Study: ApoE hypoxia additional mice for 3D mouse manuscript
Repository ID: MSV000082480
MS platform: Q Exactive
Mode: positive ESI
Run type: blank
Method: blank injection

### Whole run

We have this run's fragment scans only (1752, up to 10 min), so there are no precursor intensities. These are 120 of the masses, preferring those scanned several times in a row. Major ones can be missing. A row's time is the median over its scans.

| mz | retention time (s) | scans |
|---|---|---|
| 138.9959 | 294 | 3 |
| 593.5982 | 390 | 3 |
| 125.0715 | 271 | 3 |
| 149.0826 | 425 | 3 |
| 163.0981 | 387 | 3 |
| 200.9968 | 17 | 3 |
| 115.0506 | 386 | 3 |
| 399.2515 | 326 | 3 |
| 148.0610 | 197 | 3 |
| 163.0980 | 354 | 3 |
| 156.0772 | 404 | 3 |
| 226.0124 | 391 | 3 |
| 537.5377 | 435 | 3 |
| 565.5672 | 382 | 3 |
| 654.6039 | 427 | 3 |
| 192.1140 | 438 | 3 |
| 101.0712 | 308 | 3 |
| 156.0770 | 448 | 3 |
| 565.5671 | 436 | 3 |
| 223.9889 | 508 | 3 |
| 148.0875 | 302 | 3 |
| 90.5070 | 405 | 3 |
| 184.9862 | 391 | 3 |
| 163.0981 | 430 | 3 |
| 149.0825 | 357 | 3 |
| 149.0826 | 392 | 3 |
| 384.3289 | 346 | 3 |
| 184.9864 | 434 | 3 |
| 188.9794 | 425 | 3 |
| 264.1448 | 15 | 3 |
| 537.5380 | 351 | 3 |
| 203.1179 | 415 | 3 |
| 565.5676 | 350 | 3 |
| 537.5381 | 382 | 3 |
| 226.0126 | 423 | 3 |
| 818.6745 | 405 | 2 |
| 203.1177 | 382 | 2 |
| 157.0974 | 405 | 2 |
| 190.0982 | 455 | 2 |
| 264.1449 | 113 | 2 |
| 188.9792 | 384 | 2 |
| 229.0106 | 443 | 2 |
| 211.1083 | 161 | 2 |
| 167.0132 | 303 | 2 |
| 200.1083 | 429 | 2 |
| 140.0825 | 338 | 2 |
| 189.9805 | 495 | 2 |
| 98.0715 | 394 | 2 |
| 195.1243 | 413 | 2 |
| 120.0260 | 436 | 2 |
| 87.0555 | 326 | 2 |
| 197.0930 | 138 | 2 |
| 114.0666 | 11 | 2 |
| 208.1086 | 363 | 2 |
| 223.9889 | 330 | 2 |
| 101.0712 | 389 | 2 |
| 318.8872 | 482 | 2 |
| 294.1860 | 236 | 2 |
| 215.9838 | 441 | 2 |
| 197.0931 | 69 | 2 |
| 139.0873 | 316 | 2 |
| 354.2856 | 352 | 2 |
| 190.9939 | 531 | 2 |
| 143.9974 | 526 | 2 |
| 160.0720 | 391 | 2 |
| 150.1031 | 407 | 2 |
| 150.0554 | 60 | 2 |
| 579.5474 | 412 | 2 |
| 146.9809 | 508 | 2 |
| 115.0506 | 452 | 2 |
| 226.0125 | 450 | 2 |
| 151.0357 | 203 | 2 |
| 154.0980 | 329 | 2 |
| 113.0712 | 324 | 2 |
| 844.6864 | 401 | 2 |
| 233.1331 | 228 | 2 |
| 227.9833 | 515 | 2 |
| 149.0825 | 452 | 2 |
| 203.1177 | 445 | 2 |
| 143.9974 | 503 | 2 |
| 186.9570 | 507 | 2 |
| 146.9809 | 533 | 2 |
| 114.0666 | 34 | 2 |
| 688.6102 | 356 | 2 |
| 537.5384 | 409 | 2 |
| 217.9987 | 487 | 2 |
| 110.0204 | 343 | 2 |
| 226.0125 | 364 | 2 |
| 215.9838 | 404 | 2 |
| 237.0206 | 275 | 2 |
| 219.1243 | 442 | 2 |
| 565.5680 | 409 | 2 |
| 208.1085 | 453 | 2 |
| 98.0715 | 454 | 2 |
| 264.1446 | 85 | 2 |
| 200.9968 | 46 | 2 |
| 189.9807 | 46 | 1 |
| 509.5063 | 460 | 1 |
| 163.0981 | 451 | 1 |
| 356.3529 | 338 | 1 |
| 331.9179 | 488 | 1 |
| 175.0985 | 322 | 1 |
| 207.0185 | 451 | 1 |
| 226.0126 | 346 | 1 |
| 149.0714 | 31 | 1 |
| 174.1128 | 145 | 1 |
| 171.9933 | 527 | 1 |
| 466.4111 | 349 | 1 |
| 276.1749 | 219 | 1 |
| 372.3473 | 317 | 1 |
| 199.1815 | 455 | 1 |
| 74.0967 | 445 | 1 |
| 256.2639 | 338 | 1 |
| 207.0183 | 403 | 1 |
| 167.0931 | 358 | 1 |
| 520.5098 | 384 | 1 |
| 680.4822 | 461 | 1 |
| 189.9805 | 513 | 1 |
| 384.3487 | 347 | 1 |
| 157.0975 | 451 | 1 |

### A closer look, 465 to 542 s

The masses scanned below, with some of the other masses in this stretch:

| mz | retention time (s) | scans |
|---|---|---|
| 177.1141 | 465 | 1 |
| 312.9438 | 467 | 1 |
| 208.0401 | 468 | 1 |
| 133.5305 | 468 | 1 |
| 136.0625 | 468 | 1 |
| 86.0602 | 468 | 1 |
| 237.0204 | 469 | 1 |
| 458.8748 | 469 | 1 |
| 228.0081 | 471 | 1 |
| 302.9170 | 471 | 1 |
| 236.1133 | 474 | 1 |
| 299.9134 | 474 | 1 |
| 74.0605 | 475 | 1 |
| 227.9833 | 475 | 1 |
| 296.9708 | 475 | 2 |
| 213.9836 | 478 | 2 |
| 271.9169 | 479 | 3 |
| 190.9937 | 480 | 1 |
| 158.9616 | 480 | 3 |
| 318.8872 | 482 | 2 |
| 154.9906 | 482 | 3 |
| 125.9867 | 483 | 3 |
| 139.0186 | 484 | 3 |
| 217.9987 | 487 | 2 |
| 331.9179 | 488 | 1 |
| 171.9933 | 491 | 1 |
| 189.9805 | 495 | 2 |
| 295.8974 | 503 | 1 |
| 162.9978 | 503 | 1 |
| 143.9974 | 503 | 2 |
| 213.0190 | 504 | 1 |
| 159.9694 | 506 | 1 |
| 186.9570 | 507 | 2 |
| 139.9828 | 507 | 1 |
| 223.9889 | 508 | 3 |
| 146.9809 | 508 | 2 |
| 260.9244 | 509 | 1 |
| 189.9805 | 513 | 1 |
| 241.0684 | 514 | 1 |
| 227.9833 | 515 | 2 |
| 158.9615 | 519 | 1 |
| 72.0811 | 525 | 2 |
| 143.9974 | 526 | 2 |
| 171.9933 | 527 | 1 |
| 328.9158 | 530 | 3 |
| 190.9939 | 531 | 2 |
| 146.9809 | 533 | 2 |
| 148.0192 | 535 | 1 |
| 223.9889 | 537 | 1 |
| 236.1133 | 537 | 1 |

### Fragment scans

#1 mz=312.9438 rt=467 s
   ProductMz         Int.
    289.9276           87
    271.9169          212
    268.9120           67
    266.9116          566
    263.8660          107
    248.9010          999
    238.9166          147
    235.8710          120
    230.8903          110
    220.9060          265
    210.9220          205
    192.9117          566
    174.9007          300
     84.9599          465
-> Likely inorganic or metal-containing ion. Confidence 0.80.

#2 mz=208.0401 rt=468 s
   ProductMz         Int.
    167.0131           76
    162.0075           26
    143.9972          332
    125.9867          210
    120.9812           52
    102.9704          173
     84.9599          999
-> Reads as calcium adduct ion (CaC7H10N3O2+). Confidence 0.80.

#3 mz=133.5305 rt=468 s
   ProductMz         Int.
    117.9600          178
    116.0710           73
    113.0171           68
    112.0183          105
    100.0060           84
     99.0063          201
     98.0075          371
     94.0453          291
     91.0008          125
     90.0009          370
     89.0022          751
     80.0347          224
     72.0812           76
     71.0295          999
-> Unassigned.

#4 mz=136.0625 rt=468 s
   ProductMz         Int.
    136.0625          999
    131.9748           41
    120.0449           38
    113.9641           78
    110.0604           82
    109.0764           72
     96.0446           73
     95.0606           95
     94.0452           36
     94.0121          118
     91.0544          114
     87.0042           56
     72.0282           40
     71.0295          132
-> Ion formula probably C5H6N5+.

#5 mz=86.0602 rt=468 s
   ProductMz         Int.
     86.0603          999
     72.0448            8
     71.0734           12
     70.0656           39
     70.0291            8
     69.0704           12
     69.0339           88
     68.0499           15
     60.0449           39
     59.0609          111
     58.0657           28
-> Ion C4H8NO+, likely [M+H]+ of C4H7NO; structure open.

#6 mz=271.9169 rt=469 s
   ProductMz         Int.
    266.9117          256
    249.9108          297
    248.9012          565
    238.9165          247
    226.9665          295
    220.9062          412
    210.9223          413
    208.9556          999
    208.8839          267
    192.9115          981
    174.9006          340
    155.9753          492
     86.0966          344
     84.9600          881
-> Likely inorganic or metal-containing ion. Confidence 0.80.

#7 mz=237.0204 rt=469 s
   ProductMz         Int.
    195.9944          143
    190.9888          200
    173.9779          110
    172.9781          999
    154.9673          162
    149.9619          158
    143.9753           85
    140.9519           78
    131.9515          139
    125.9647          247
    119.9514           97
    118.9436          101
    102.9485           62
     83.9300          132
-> Likely inorganic or metal-containing ion. Confidence 0.80.

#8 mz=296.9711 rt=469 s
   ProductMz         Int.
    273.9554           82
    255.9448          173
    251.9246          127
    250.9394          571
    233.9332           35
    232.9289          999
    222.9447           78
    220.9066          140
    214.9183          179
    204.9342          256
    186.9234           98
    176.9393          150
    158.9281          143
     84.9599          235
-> Likely inorganic or metal-containing ion. Confidence 0.80.

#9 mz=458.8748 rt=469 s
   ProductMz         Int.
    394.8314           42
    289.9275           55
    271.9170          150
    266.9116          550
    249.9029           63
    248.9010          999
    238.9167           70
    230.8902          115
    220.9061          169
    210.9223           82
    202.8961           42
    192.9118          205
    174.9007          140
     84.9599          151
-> Likely inorganic or metal-containing ion. Confidence 0.80.

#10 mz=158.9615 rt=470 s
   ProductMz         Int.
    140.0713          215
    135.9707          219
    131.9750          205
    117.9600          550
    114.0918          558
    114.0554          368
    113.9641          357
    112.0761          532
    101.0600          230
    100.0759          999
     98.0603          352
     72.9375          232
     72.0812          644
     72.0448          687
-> Likely salt cluster ion. This scan alone may not settle the call. Confidence 0.95.

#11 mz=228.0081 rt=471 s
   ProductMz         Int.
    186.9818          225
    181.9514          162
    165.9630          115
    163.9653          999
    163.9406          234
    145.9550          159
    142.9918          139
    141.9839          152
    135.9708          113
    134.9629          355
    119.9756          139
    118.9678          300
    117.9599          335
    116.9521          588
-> Likely inorganic or metal-containing ion. Confidence 0.80.

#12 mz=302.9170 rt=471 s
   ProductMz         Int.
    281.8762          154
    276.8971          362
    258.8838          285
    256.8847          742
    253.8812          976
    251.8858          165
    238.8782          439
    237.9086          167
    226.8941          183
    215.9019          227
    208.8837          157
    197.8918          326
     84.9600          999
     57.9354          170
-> Likely inorganic or metal-containing ion. Confidence 0.80.

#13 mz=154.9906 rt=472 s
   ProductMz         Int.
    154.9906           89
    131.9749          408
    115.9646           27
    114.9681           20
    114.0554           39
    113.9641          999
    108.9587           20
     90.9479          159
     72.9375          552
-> Likely inorganic or metal-containing ion. Confidence 0.80.

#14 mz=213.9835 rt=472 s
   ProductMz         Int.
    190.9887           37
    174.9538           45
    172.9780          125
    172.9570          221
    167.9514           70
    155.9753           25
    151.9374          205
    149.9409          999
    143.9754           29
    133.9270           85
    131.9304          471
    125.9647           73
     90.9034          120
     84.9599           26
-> Likely inorganic or metal-containing ion. Confidence 0.80.

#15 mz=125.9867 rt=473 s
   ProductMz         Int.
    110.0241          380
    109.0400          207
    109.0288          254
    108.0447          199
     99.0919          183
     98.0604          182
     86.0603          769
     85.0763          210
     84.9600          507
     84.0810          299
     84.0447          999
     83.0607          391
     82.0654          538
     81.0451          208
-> Likely inorganic or metal-containing ion. This scan alone may not settle the call. Confidence 0.78.

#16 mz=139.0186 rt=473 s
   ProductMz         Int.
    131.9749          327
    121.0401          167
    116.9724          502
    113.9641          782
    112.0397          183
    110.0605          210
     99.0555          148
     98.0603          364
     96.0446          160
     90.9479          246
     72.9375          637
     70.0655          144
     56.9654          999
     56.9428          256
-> Likely inorganic or metal-containing ion. This scan alone may not settle the call. Confidence 0.78.

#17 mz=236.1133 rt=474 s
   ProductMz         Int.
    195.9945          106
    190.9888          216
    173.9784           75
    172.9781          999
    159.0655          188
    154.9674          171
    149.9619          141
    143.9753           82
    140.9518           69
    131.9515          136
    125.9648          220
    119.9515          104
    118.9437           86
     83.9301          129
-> Ion formula C9H18NO6+; adduct and structure open. Much of the strong signal is not assigned to this ion.

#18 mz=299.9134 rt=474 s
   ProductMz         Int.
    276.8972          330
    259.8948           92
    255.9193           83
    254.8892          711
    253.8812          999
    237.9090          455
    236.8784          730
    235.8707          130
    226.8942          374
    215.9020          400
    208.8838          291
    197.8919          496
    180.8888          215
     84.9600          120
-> Likely inorganic or metal-containing ion. Confidence 0.80.

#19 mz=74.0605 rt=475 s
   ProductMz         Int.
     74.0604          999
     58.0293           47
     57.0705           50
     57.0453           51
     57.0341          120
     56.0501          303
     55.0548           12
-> Ion C3H8NO+, likely [M+H]+ of C3H7NO; structure open. Confidence 0.95.
Candidates for C3H7NO [M+H]+, with the chance of each:
  Aminoacetone, CC(=O)CN 24%
  Acetone oxime, CC(C)=NO 6%
  N-Methylacetamide, CNC(C)=O 3%
  3-Aminopropanal, NCCC=O 3%
  not listed 64%
Fragment ions:
  56.0501: C3H6N+
  57.0341: C3H5O+
  58.0293: C2H4NO+
  74.0604: C3H8NO+ precursor

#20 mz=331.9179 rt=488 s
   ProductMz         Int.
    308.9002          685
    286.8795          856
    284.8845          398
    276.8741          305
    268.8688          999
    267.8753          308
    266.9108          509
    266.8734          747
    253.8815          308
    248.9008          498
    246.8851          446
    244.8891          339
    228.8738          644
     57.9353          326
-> Likely inorganic or metal-containing ion. Confidence 0.80.

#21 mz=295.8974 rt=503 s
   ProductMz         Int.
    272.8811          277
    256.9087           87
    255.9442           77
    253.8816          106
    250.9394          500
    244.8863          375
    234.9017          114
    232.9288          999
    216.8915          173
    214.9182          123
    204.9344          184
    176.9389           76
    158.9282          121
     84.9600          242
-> Likely inorganic or metal-containing ion. Confidence 0.80.

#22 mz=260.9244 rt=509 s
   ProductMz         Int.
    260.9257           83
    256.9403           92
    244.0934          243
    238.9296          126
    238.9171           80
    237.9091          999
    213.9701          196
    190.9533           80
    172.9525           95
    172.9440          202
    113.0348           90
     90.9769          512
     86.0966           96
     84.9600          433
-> Likely inorganic or metal-containing ion. Confidence 0.65.

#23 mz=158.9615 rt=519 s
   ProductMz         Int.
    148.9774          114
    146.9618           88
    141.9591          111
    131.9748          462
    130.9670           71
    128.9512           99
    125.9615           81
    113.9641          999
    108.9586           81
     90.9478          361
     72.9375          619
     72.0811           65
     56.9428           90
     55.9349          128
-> Likely salt cluster ion. Confidence 0.80.

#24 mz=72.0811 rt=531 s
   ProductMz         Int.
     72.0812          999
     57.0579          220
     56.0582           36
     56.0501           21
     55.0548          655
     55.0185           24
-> Ion C4H10N+, likely [M+H]+ of C4H9N; structure open. Confidence 0.87.
Fragment ions:
  55.0548: C4H7+
  72.0812: C4H10N+ precursor

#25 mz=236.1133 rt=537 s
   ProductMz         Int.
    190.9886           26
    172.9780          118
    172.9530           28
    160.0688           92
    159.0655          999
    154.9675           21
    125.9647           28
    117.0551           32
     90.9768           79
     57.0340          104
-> [M+NH4]+ of C9H14O6; probably triacetin, CC(=O)OCC(COC(C)=O)OC(C)=O or a near isomer. Confidence 0.71.
Candidates for C9H14O6 [M+NH4]+, with the chance of each:
  triacetin, CC(=O)OCC(COC(C)=O)OC(C)=O 45%
  not listed 55%
Fragment ions:
  57.0340: C3H5O+
  159.0655: C7H11O4+

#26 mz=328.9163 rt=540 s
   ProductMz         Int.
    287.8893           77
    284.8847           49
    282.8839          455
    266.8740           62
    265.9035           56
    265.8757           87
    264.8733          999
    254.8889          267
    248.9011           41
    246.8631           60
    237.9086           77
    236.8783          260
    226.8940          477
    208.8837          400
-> Likely inorganic or metal-containing ion. Confidence 0.80.

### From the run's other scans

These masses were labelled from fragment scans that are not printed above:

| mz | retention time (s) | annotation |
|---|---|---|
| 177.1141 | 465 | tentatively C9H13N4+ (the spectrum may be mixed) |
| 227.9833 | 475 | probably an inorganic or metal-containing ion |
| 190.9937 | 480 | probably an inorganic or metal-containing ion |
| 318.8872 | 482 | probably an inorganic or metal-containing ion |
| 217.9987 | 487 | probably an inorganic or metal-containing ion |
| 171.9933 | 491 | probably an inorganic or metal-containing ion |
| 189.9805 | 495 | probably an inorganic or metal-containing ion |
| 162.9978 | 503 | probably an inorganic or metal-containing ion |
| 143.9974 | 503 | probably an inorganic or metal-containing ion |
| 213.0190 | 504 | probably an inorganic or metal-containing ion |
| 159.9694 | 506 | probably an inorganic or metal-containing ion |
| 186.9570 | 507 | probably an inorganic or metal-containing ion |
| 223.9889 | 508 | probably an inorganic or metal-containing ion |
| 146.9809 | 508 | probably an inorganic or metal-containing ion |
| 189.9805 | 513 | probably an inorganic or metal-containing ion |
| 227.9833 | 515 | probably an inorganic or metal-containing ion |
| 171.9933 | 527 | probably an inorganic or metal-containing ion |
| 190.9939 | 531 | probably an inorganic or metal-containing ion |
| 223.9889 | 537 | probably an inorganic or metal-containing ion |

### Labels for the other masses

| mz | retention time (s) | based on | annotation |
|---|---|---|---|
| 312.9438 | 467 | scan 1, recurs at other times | probably an inorganic or metal-containing ion (perhaps background, or a peak's tail) |
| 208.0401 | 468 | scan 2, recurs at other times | probably a calcium adduct ion (perhaps background, or a peak's tail) |
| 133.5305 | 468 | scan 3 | unassigned |
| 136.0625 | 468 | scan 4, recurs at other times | tentatively C5H6N5+ (perhaps background, or a peak's tail) |
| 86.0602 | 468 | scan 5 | probably C4H7NO [M+H]+ |
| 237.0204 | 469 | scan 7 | probably an inorganic or metal-containing ion |
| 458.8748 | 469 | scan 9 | probably an inorganic or metal-containing ion |
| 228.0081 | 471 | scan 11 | probably an inorganic or metal-containing ion |
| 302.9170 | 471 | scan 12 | probably an inorganic or metal-containing ion |
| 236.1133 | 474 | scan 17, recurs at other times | probably C9H18NO6+ (the spectrum may be mixed) (perhaps background, or a peak's tail) |
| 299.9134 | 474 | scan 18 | probably an inorganic or metal-containing ion |
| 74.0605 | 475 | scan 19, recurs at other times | probably C3H7NO [M+H]+ (perhaps background, or a peak's tail) |
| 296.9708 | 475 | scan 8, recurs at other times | probably an inorganic or metal-containing ion (perhaps background, or a peak's tail) |
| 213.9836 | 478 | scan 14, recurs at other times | probably an inorganic or metal-containing ion (perhaps background, or a peak's tail) |
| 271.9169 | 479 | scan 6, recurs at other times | probably an inorganic or metal-containing ion (perhaps background, or a peak's tail) |
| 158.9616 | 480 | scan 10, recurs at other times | probably a salt cluster ion (perhaps background, or a peak's tail) |
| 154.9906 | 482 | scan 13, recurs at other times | probably an inorganic or metal-containing ion (perhaps background, or a peak's tail) |
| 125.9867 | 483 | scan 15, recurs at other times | probably an inorganic or metal-containing ion (perhaps background, or a peak's tail) |
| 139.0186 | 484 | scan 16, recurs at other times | probably an inorganic or metal-containing ion (perhaps background, or a peak's tail) |
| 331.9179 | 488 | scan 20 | probably an inorganic or metal-containing ion |
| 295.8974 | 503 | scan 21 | probably an inorganic or metal-containing ion |
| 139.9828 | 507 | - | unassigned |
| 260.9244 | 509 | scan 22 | probably an inorganic or metal-containing ion |
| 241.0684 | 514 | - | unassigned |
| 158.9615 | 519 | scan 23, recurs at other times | probably a salt cluster ion (perhaps background, or a peak's tail) |
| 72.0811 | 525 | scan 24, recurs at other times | probably C4H9N [M+H]+ (perhaps background, or a peak's tail) |
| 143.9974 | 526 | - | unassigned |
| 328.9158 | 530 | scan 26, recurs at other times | probably an inorganic or metal-containing ion (perhaps background, or a peak's tail) |
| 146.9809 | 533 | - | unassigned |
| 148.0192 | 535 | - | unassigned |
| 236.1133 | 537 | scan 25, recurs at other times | likely triacetin or an isomer, C9H14O6 [M+NH4]+ (perhaps background, or a peak's tail) |